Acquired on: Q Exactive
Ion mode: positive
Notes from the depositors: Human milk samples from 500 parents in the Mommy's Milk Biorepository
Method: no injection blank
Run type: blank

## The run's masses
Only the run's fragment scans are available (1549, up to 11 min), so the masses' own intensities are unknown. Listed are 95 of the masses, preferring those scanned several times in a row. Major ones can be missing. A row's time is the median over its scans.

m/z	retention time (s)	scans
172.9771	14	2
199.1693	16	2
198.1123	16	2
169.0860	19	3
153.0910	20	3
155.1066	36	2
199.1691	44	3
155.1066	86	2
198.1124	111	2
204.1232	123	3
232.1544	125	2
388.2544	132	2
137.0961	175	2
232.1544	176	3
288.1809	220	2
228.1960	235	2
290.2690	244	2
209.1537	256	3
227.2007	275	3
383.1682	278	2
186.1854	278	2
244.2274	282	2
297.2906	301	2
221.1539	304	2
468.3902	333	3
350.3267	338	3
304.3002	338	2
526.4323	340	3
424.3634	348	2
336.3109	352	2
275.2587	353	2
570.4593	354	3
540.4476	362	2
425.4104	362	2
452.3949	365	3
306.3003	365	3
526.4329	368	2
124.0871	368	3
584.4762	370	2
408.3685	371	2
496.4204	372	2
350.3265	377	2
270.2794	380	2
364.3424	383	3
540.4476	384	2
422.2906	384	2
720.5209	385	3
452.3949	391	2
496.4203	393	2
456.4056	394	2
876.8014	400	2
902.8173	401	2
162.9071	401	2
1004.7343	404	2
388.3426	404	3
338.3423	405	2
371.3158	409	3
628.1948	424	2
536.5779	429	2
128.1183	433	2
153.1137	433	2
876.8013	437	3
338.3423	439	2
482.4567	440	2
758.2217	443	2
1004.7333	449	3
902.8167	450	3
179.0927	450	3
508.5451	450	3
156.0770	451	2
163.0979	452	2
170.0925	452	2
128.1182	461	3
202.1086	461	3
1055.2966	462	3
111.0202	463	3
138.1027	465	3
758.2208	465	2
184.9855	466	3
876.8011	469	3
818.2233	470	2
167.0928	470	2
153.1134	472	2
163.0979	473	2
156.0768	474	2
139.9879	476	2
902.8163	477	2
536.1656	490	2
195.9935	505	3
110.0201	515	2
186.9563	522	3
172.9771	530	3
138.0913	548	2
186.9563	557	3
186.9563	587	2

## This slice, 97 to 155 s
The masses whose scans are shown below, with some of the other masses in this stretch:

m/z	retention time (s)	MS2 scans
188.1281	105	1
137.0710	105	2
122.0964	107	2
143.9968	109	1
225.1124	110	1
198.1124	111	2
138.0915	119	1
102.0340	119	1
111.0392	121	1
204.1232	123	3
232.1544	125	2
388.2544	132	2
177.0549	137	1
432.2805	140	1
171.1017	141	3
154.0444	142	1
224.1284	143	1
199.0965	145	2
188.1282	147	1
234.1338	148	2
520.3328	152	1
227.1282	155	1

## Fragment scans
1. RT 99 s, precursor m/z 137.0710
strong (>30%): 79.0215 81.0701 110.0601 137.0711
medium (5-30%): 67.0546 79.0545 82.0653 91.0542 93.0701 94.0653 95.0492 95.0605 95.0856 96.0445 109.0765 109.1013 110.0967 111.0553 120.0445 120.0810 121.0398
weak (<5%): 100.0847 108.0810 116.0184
Ion formula C7H9N2O+; adduct and structure open. (p = 1.00).
Peaks: m/z 137.0711 C7H9N2O+ (precursor); m/z 121.0398 C6H5N2O+ (CH4 lost); m/z 120.0445 C7H6NO+ (NH3 lost); m/z 111.0553 C5H7N2O+ (C2H2 lost); m/z 110.0601 C6H8NO+ (HCN lost); m/z 109.0765 C6H9N2+ (CO lost); m/z 96.0445 C5H6NO+ (C2H3N lost); m/z 95.0605 C5H7N2+ (C2H2O lost); m/z 95.0492 C6H7O+ (CH2N2 lost); m/z 94.0653 C6H8N+ (HNCO lost); m/z 82.0653 C5H8N+ (C2HNO lost); m/z 81.0701 C6H9+ (CN2O lost); m/z 79.0545 C6H7+ (CH2N2O lost); m/z 67.0546 C5H7+ (C2H2N2O lost)

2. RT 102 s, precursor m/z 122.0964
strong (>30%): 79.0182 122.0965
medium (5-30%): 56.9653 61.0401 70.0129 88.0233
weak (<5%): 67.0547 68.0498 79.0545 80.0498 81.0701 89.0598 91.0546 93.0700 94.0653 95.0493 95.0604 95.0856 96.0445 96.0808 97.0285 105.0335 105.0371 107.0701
Tentative composition C8H12N+. This spectrum alone may not be enough to confirm it.

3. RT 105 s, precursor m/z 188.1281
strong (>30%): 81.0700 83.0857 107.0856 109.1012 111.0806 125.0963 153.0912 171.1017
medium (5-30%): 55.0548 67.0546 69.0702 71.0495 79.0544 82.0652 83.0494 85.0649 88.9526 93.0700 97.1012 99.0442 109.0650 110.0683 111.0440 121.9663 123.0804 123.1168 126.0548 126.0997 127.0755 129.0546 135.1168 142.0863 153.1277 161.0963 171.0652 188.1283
C9H18NO3+; most likely C9H14O3 as [M+NH4]+. No structure assigned. (p = 0.94).
Peaks: m/z 188.1283 C9H18NO3+ (precursor); m/z 171.1017 C9H15O3+ (NH3 lost); m/z 153.0912 C9H13O2+ (H2O + NH3 lost); m/z 129.0546 C6H9O3+ (C3H9N lost); m/z 127.0755 C7H11O2+ (C2H7NO lost); m/z 125.0963 C8H13O+ (CH5NO2 lost); m/z 123.0804 C8H11O+; m/z 111.0806 C7H11O+ (C2H7NO2 lost); m/z 111.0440 C6H7O2+; m/z 109.1012 C8H13+ (CH5NO3 lost); m/z 109.0650 C7H9O+; m/z 107.0856 C8H11+; m/z 99.0442 C5H7O2+ (C4H11NO lost); m/z 97.1012 C7H13+ (C2H5NO3 lost); m/z 93.0700 C7H9+; m/z 85.0649 C5H9O+ (C4H9NO2 lost); m/z 83.0857 C6H11+ (C3H7NO3 lost); m/z 83.0494 C5H7O+ (C4H11NO2 lost); m/z 81.0700 C6H9+ (C3H9NO3 lost); m/z 79.0544 C6H7+; m/z 71.0495 C4H7O+ (C5H11NO2 lost); m/z 69.0702 C5H9+ (C4H9NO3 lost); m/z 67.0546 C5H7+ (C4H11NO3 lost); m/z 55.0548 C4H7+ (C5H11NO3 lost)

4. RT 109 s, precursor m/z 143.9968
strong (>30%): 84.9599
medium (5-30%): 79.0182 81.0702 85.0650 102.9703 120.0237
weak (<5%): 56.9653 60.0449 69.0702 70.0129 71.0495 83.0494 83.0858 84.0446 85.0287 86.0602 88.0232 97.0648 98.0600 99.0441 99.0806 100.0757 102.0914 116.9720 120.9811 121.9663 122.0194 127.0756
Low-mass fragments fit 79.0182 C5H3O+.

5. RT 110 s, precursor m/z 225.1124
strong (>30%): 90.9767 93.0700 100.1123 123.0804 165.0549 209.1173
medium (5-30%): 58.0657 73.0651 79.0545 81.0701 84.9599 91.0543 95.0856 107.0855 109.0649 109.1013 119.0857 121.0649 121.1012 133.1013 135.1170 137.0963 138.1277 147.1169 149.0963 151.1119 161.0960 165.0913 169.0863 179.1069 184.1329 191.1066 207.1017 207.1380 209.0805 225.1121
C12H17O4+; most likely C12H16O4 as [M+H]+. No structure assigned. (p = 0.92).
Peaks: m/z 225.1121 C12H17O4+ (precursor); m/z 209.0805 C11H13O4+ (CH4 lost); m/z 207.1017 C12H15O3+ (H2O lost); m/z 179.1069 C11H15O2+ (CH2O2 lost); m/z 169.0863 C9H13O3+ (C3H4O lost); m/z 165.0913 C10H13O2+ (C2H4O2 lost); m/z 165.0549 C9H9O3+ (C3H8O lost); m/z 161.0960 C11H13O+ (CH2O2 + H2O lost); m/z 151.1119 C10H15O+ (C2H2O3 lost); m/z 149.0963 C10H13O+ (C2H4O3 lost); m/z 147.1169 C11H15+ (CH2O4 lost); m/z 137.0963 C9H13O+ (C3H4O3 lost); m/z 135.1170 C10H15+ (C2H2O4 lost); m/z 133.1013 C10H13+ (C2H4O4 lost); m/z 123.0804 C8H11O+ (C4H6O3 lost); m/z 121.1012 C9H13+ (C3H4O4 lost); m/z 121.0649 C8H9O+ (C4H8O3 lost); m/z 119.0857 C9H11+ (C3H6O4 lost); m/z 109.1013 C8H13+ (C4H4O4 lost); m/z 109.0649 C7H9O+ (C5H8O3 lost); m/z 107.0855 C8H11+ (C4H6O4 lost); m/z 95.0856 C7H11+ (C5H6O4 lost); m/z 93.0700 C7H9+ (C5H8O4 lost); m/z 91.0543 C7H7+ (C5H10O4 lost); m/z 81.0701 C6H9+ (C6H8O4 lost); m/z 79.0545 C6H7+ (C6H10O4 lost); m/z 73.0651 C4H9O+ (C8H8O3 lost)

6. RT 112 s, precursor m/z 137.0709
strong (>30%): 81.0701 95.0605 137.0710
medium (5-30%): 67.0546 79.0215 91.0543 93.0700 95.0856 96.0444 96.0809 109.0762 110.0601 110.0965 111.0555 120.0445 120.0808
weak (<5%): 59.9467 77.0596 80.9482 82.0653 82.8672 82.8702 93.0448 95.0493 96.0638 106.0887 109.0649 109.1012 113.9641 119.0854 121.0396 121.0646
Ion formula C7H9N2O+; adduct and structure open. (p = 1.00).
Peaks: m/z 137.0710 C7H9N2O+ (precursor); m/z 121.0396 C6H5N2O+ (CH4 lost); m/z 120.0445 C7H6NO+ (NH3 lost); m/z 111.0555 C5H7N2O+ (C2H2 lost); m/z 110.0601 C6H8NO+ (HCN lost); m/z 109.0762 C6H9N2+ (CO lost); m/z 96.0444 C5H6NO+ (C2H3N lost); m/z 95.0605 C5H7N2+ (C2H2O lost); m/z 95.0493 C6H7O+ (CH2N2 lost); m/z 93.0448 C5H5N2+ (C2H4O lost); m/z 82.0653 C5H8N+ (C2HNO lost); m/z 81.0701 C6H9+ (CN2O lost); m/z 67.0546 C5H7+ (C2H2N2O lost)

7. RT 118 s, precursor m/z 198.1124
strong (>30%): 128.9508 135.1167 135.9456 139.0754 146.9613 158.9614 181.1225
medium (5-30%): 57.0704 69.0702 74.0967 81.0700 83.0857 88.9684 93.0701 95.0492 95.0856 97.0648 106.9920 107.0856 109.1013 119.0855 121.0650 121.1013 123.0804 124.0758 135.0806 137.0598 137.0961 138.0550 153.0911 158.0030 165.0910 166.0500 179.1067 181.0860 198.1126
Tentative composition C10H16NO3+. (p = 0.79).
Peaks: m/z 198.1126 C10H16NO3+ (precursor); m/z 181.0860 C10H13O3+ (NH3 lost); m/z 153.0911 C9H13O2+ (CH3NO lost); m/z 139.0754 C8H11O2+ (C2H5NO lost); m/z 137.0961 C9H13O+ (CH3NO2 lost); m/z 137.0598 C8H9O2+ (C2H7NO lost); m/z 135.0806 C9H11O+ (CH5NO2 lost); m/z 123.0804 C8H11O+ (C2H5NO2 lost); m/z 121.1013 C9H13+ (CH3NO3 lost); m/z 121.0650 C8H9O+ (C2H7NO2 lost); m/z 119.0855 C9H11+ (CH5NO3 lost); m/z 109.1013 C8H13+ (C2H3NO3 lost); m/z 107.0856 C8H11+ (C2H5NO3 lost); m/z 97.0648 C6H9O+ (C4H7NO2 lost); m/z 95.0856 C7H11+ (C3H5NO3 lost); m/z 95.0492 C6H7O+ (C4H9NO2 lost); m/z 93.0701 C7H9+ (C3H7NO3 lost); m/z 83.0857 C6H11+ (C4H5NO3 lost); m/z 81.0700 C6H9+ (C4H7NO3 lost); m/z 69.0702 C5H9+ (C5H7NO3 lost); m/z 57.0704 C4H9+ (C6H7NO3 lost)

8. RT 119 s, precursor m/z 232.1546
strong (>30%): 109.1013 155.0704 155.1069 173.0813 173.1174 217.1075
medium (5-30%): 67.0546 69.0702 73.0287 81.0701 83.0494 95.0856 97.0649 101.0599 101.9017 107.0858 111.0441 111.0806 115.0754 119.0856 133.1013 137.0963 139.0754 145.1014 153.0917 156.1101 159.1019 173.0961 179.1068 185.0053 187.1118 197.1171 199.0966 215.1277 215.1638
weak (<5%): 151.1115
C11H22NO4+; most likely C11H18O4 as [M+NH4]+. No structure assigned. (p = 0.94).
Peaks: m/z 215.1277 C11H19O4+ (NH3 lost); m/z 197.1171 C11H17O3+ (H2O + NH3 lost); m/z 179.1068 C11H15O2+ (2 H2O + NH3 lost); m/z 173.1174 C9H17O3+ (C2H5NO lost); m/z 173.0813 C8H13O4+ (C3H9N lost); m/z 159.1019 C8H15O3+ (C3H7NO lost); m/z 155.1069 C9H15O2+ (C2H7NO2 lost); m/z 155.0704 C8H11O3+; m/z 153.0917 C9H13O2+; m/z 151.1115 C10H15O+; m/z 139.0754 C8H11O2+; m/z 137.0963 C9H13O+; m/z 133.1013 C10H13+; m/z 119.0856 C9H11+; m/z 115.0754 C6H11O2+ (C5H11NO2 lost); m/z 111.0806 C7H11O+ (C4H11NO3 lost); m/z 111.0441 C6H7O2+; m/z 109.1013 C8H13+ (C3H9NO4 lost); m/z 107.0858 C8H11+; m/z 101.0599 C5H9O2+ (C6H13NO2 lost); m/z 97.0649 C6H9O+ (C5H13NO3 lost); m/z 95.0856 C7H11+ (C4H11NO4 lost); m/z 83.0494 C5H7O+ (C6H15NO3 lost); m/z 81.0701 C6H9+ (C5H13NO4 lost); m/z 73.0287 C3H5O2+ (C8H17NO2 lost); m/z 69.0702 C5H9+ (C6H13NO4 lost); m/z 67.0546 C5H7+ (C6H15NO4 lost)

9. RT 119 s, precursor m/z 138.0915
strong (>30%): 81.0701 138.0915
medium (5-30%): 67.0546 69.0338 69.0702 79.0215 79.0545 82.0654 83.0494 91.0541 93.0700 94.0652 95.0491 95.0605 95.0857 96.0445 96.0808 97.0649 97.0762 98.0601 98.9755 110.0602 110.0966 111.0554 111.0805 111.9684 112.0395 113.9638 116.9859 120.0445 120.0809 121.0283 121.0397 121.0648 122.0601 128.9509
Ion formula C8H12NO+; adduct and structure open. (p = 0.94).
Peaks: m/z 138.0915 C8H12NO+ (precursor); m/z 122.0601 C7H8NO+ (CH4 lost); m/z 121.0648 C8H9O+ (NH3 lost); m/z 120.0809 C8H10N+ (H2O lost); m/z 111.0805 C7H11O+ (HCN lost); m/z 110.0966 C7H12N+ (CO lost); m/z 110.0602 C6H8NO+ (C2H4 lost); m/z 98.0601 C5H8NO+ (C3H4 lost); m/z 97.0649 C6H9O+ (C2H3N lost); m/z 96.0808 C6H10N+ (C2H2O lost); m/z 96.0445 C5H6NO+ (C3H6 lost); m/z 95.0857 C7H11+ (HNCO lost); m/z 95.0491 C6H7O+ (C2H5N lost); m/z 94.0652 C6H8N+ (C2H4O lost); m/z 93.0700 C7H9+ (CH3NO lost); m/z 91.0541 C7H7+ (CH5NO lost); m/z 83.0494 C5H7O+ (C3H5N lost); m/z 82.0654 C5H8N+ (C3H4O lost); m/z 81.0701 C6H9+ (C2H3NO lost); m/z 79.0545 C6H7+ (C2H5NO lost); m/z 69.0702 C5H9+ (C3H3NO lost); m/z 69.0338 C4H5O+ (C4H7N lost); m/z 67.0546 C5H7+ (C3H5NO lost)

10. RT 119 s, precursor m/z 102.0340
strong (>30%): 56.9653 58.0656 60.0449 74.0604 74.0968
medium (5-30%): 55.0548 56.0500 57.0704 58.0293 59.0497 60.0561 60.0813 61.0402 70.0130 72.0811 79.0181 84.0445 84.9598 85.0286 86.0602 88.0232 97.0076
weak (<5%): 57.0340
No confident match or formula.

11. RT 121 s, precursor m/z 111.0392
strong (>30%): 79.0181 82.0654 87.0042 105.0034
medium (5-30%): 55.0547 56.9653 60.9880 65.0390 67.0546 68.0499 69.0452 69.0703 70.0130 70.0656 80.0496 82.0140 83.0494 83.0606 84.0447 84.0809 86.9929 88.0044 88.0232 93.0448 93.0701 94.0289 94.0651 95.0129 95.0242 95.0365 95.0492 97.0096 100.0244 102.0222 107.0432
No confident match or formula.

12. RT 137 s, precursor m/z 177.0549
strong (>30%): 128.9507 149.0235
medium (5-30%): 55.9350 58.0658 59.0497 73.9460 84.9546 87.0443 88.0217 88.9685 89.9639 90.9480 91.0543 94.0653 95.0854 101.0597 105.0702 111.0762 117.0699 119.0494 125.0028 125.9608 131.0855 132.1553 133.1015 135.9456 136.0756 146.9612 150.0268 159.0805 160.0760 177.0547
C10H9O3+; most likely C10H8O3 as [M+H]+. No structure assigned.

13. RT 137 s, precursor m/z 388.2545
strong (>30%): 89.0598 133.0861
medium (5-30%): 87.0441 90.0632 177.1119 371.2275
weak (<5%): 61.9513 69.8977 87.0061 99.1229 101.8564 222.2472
Octaethylene glycol, OCCOCCOCCOCCOCCOCCOCCOCCO or a close isomer (C16H34O9, [M+NH4]+). (p = 0.92). Likely class: Organooxygen compounds.
Peaks: m/z 371.2275 C16H35O9+ (NH3 lost); m/z 177.1119 C8H17O4+; m/z 133.0861 C6H13O3+; m/z 89.0598 C4H9O2+; m/z 87.0441 C4H7O2+
Structure candidates for C16H34O9 [M+NH4]+, most likely first: Octaethylene glycol, OCCOCCOCCOCCOCCOCCOCCOCCO 48%; none of these 52%

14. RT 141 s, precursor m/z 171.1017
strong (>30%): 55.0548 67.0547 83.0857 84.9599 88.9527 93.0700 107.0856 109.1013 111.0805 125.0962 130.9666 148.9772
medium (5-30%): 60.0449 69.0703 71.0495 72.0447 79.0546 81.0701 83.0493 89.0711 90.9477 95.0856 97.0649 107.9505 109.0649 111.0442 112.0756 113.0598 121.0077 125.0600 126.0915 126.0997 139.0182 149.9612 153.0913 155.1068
Ion formula C9H15O3+; adduct and structure open. (p = 1.00).
Peaks: m/z 153.0913 C9H13O2+ (H2O lost); m/z 125.0962 C8H13O+ (CH2O2 lost); m/z 125.0600 C7H9O2+ (C2H6O lost); m/z 113.0598 C6H9O2+ (C3H6O lost); m/z 111.0805 C7H11O+ (C2H4O2 lost); m/z 111.0442 C6H7O2+ (C3H8O lost); m/z 109.1013 C8H13+ (CH2O3 lost); m/z 109.0649 C7H9O+ (C2H6O2 lost); m/z 107.0856 C8H11+ (CH2O2 + H2O lost); m/z 97.0649 C6H9O+ (C3H6O2 lost); m/z 95.0856 C7H11+ (C2H4O3 lost); m/z 93.0700 C7H9+ (C2H6O3 lost); m/z 83.0857 C6H11+ (C3H4O3 lost); m/z 83.0493 C5H7O+ (C4H8O2 lost); m/z 81.0701 C6H9+ (C3H6O3 lost); m/z 79.0546 C6H7+ (C3H8O3 lost); m/z 71.0495 C4H7O+ (C5H8O2 lost); m/z 69.0703 C5H9+ (C4H6O3 lost); m/z 67.0547 C5H7+ (C4H8O3 lost); m/z 55.0548 C4H7+ (C5H8O3 lost)

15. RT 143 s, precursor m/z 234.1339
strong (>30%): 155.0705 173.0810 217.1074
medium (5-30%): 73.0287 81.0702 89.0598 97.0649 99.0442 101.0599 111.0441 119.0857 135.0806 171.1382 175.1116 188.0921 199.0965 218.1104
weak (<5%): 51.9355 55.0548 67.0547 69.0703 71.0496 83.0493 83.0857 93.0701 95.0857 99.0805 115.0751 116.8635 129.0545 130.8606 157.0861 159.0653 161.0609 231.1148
Ion formula C10H20NO5+; adduct and structure open. (p = 1.00).
Peaks: m/z 217.1074 C10H17O5+ (NH3 lost); m/z 199.0965 C10H15O4+ (H2O + NH3 lost); m/z 188.0921 C8H14NO4+ (C2H6O lost); m/z 173.0810 C8H13O4+ (C2H7NO lost); m/z 159.0653 C7H11O4+ (C3H9NO lost); m/z 157.0861 C8H13O3+ (C2H7NO2 lost); m/z 155.0705 C8H11O3+; m/z 135.0806 C9H11O+; m/z 129.0545 C6H9O3+ (C4H11NO2 lost); m/z 119.0857 C9H11+; m/z 115.0751 C6H11O2+ (C4H9NO3 lost); m/z 111.0441 C6H7O2+; m/z 101.0599 C5H9O2+ (C5H11NO3 lost); m/z 99.0805 C6H11O+ (C4H9NO4 lost); m/z 99.0442 C5H7O2+ (C5H13NO3 lost); m/z 97.0649 C6H9O+ (C4H11NO4 lost); m/z 95.0857 C7H11+ (C3H9NO5 lost); m/z 93.0701 C7H9+; m/z 89.0598 C4H9O2+ (C6H11NO3 lost); m/z 83.0857 C6H11+ (C4H9NO5 lost); m/z 83.0493 C5H7O+ (C5H13NO4 lost); m/z 81.0702 C6H9+ (C4H11NO5 lost); m/z 73.0287 C3H5O2+ (C7H15NO3 lost); m/z 71.0496 C4H7O+ (C6H13NO4 lost); m/z 55.0548 C4H7+ (C6H13NO5 lost)

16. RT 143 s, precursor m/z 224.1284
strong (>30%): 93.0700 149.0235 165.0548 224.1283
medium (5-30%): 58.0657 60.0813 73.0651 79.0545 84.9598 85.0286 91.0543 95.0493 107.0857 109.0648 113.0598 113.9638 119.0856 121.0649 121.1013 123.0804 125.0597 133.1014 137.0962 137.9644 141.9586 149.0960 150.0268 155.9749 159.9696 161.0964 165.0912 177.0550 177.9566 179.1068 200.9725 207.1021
Ion formula C12H18NO3+; adduct and structure open. (p = 0.93).
Peaks: m/z 224.1283 C12H18NO3+ (precursor); m/z 207.1021 C12H15O3+ (NH3 lost); m/z 179.1068 C11H15O2+ (CH3NO lost); m/z 165.0912 C10H13O2+ (C2H5NO lost); m/z 165.0548 C9H9O3+ (C3H9N lost); m/z 161.0964 C11H13O+ (CH5NO2 lost); m/z 149.0960 C10H13O+ (C2H5NO2 lost); m/z 137.0962 C9H13O+ (C3H5NO2 lost); m/z 133.1014 C10H13+ (C2H5NO3 lost); m/z 125.0597 C7H9O2+ (C5H9NO lost); m/z 123.0804 C8H11O+ (C4H7NO2 lost); m/z 121.1013 C9H13+ (C3H5NO3 lost); m/z 121.0649 C8H9O+ (C4H9NO2 lost); m/z 119.0856 C9H11+ (C3H7NO3 lost); m/z 113.0598 C6H9O2+ (C6H9NO lost); m/z 109.0648 C7H9O+ (C5H9NO2 lost); m/z 107.0857 C8H11+ (C4H7NO3 lost); m/z 95.0493 C6H7O+ (C6H11NO2 lost); m/z 93.0700 C7H9+ (C5H9NO3 lost); m/z 91.0543 C7H7+ (C5H11NO3 lost); m/z 85.0286 C4H5O2+ (C8H13NO lost); m/z 79.0545 C6H7+ (C6H11NO3 lost); m/z 73.0651 C4H9O+ (C8H9NO2 lost); m/z 60.0813 C3H10N+ (C9H8O3 lost); m/z 58.0657 C3H8N+ (C9H10O3 lost)

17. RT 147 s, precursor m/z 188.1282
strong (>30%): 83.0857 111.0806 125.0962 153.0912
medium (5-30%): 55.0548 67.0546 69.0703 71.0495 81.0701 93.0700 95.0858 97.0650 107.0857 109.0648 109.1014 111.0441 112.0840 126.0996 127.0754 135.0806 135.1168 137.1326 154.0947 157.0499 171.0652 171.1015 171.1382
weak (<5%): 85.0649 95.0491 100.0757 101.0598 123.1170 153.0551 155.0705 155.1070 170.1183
C9H18NO3+; most likely C9H14O3 as [M+NH4]+. No structure assigned. (p = 0.91). Likely class: Lactones.
Peaks: m/z 171.1015 C9H15O3+ (NH3 lost); m/z 170.1183 C9H16NO2+ (H2O lost); m/z 153.0912 C9H13O2+ (H2O + NH3 lost); m/z 135.0806 C9H11O+ (2 H2O + NH3 lost); m/z 127.0754 C7H11O2+ (C2H7NO lost); m/z 125.0962 C8H13O+ (CH5NO2 lost); m/z 111.0806 C7H11O+ (C2H7NO2 lost); m/z 111.0441 C6H7O2+; m/z 109.1014 C8H13+ (CH5NO3 lost); m/z 109.0648 C7H9O+; m/z 107.0857 C8H11+; m/z 101.0598 C5H9O2+ (C4H9NO lost); m/z 97.0650 C6H9O+ (C3H9NO2 lost); m/z 95.0858 C7H11+ (C2H7NO3 lost); m/z 95.0491 C6H7O+; m/z 93.0700 C7H9+; m/z 85.0649 C5H9O+ (C4H9NO2 lost); m/z 83.0857 C6H11+ (C3H7NO3 lost); m/z 81.0701 C6H9+ (C3H9NO3 lost); m/z 71.0495 C4H7O+ (C5H11NO2 lost); m/z 69.0703 C5H9+ (C4H9NO3 lost); m/z 67.0546 C5H7+ (C4H11NO3 lost); m/z 55.0548 C4H7+ (C5H11NO3 lost)
Structure candidates for C9H14O3 [M+NH4]+, most likely first: 5-acetyl-4,4,5-trimethyloxolan-2-one, CC(=O)C1(C)OC(=O)CC1(C)C 6%; 7-acetyl-7-methyloxepan-2-one, CC(=O)C1(C)CCCCC(=O)O1 4%; none of these 90%

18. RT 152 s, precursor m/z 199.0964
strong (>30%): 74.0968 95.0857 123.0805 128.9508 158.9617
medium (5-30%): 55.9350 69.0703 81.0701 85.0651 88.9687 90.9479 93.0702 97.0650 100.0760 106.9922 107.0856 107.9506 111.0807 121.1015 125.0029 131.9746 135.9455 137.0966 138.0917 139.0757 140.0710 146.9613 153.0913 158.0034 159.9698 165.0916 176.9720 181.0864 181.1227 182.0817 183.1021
Tentative composition C10H15O4+. Some main peaks are unassigned, so the spectrum may be mixed.

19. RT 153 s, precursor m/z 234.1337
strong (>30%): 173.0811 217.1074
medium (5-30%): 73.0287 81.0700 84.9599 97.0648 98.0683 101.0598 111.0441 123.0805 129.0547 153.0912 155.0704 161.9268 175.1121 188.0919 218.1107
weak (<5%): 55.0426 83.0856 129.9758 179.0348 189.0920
Ion formula C10H20NO5+; adduct and structure open. (p = 1.00).
Peaks: m/z 217.1074 C10H17O5+ (NH3 lost); m/z 188.0919 C8H14NO4+ (C2H6O lost); m/z 173.0811 C8H13O4+ (C2H7NO lost); m/z 155.0704 C8H11O3+; m/z 153.0912 C9H13O2+; m/z 129.0547 C6H9O3+ (C4H11NO2 lost); m/z 123.0805 C8H11O+; m/z 111.0441 C6H7O2+; m/z 101.0598 C5H9O2+ (C5H11NO3 lost); m/z 97.0648 C6H9O+ (C4H11NO4 lost); m/z 83.0856 C6H11+ (C4H9NO5 lost); m/z 81.0700 C6H9+ (C4H11NO5 lost); m/z 73.0287 C3H5O2+ (C7H15NO3 lost)

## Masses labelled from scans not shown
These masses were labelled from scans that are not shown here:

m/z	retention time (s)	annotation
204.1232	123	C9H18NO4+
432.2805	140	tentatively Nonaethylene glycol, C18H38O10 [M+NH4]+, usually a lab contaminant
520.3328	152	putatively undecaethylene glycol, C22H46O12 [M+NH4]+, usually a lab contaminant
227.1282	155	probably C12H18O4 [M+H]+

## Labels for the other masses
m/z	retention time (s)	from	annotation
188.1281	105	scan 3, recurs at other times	probably C9H14O3 [M+NH4]+ (perhaps background, or a peak's tail)
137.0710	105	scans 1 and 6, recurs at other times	C7H9N2O+ (perhaps background, or a peak's tail)
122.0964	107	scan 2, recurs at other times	tentatively C8H12N+ (perhaps background, or a peak's tail)
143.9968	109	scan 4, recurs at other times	unassigned (perhaps background, or a peak's tail)
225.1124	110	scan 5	probably C12H16O4 [M+H]+
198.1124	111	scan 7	tentatively C10H16NO3+
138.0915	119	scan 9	C8H12NO+
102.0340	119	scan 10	unassigned
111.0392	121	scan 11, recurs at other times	unassigned (perhaps background, or a peak's tail)
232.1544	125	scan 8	probably C11H18O4 [M+NH4]+
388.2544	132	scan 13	Octaethylene glycol or an isomer, C16H34O9 [M+NH4]+, usually a lab contaminant
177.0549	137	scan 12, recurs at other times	probably C10H8O3 [M+H]+ (perhaps background, or a peak's tail)
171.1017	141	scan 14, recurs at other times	C9H15O3+ (perhaps background, or a peak's tail)
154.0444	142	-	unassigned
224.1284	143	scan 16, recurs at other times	C12H18NO3+ (perhaps background, or a peak's tail)
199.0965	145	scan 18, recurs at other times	tentatively C10H15O4+ (the spectrum may be mixed) (perhaps background, or a peak's tail)
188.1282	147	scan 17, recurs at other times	probably C9H14O3 [M+NH4]+ (perhaps background, or a peak's tail)
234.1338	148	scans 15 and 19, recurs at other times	C10H20NO5+ (perhaps background, or a peak's tail)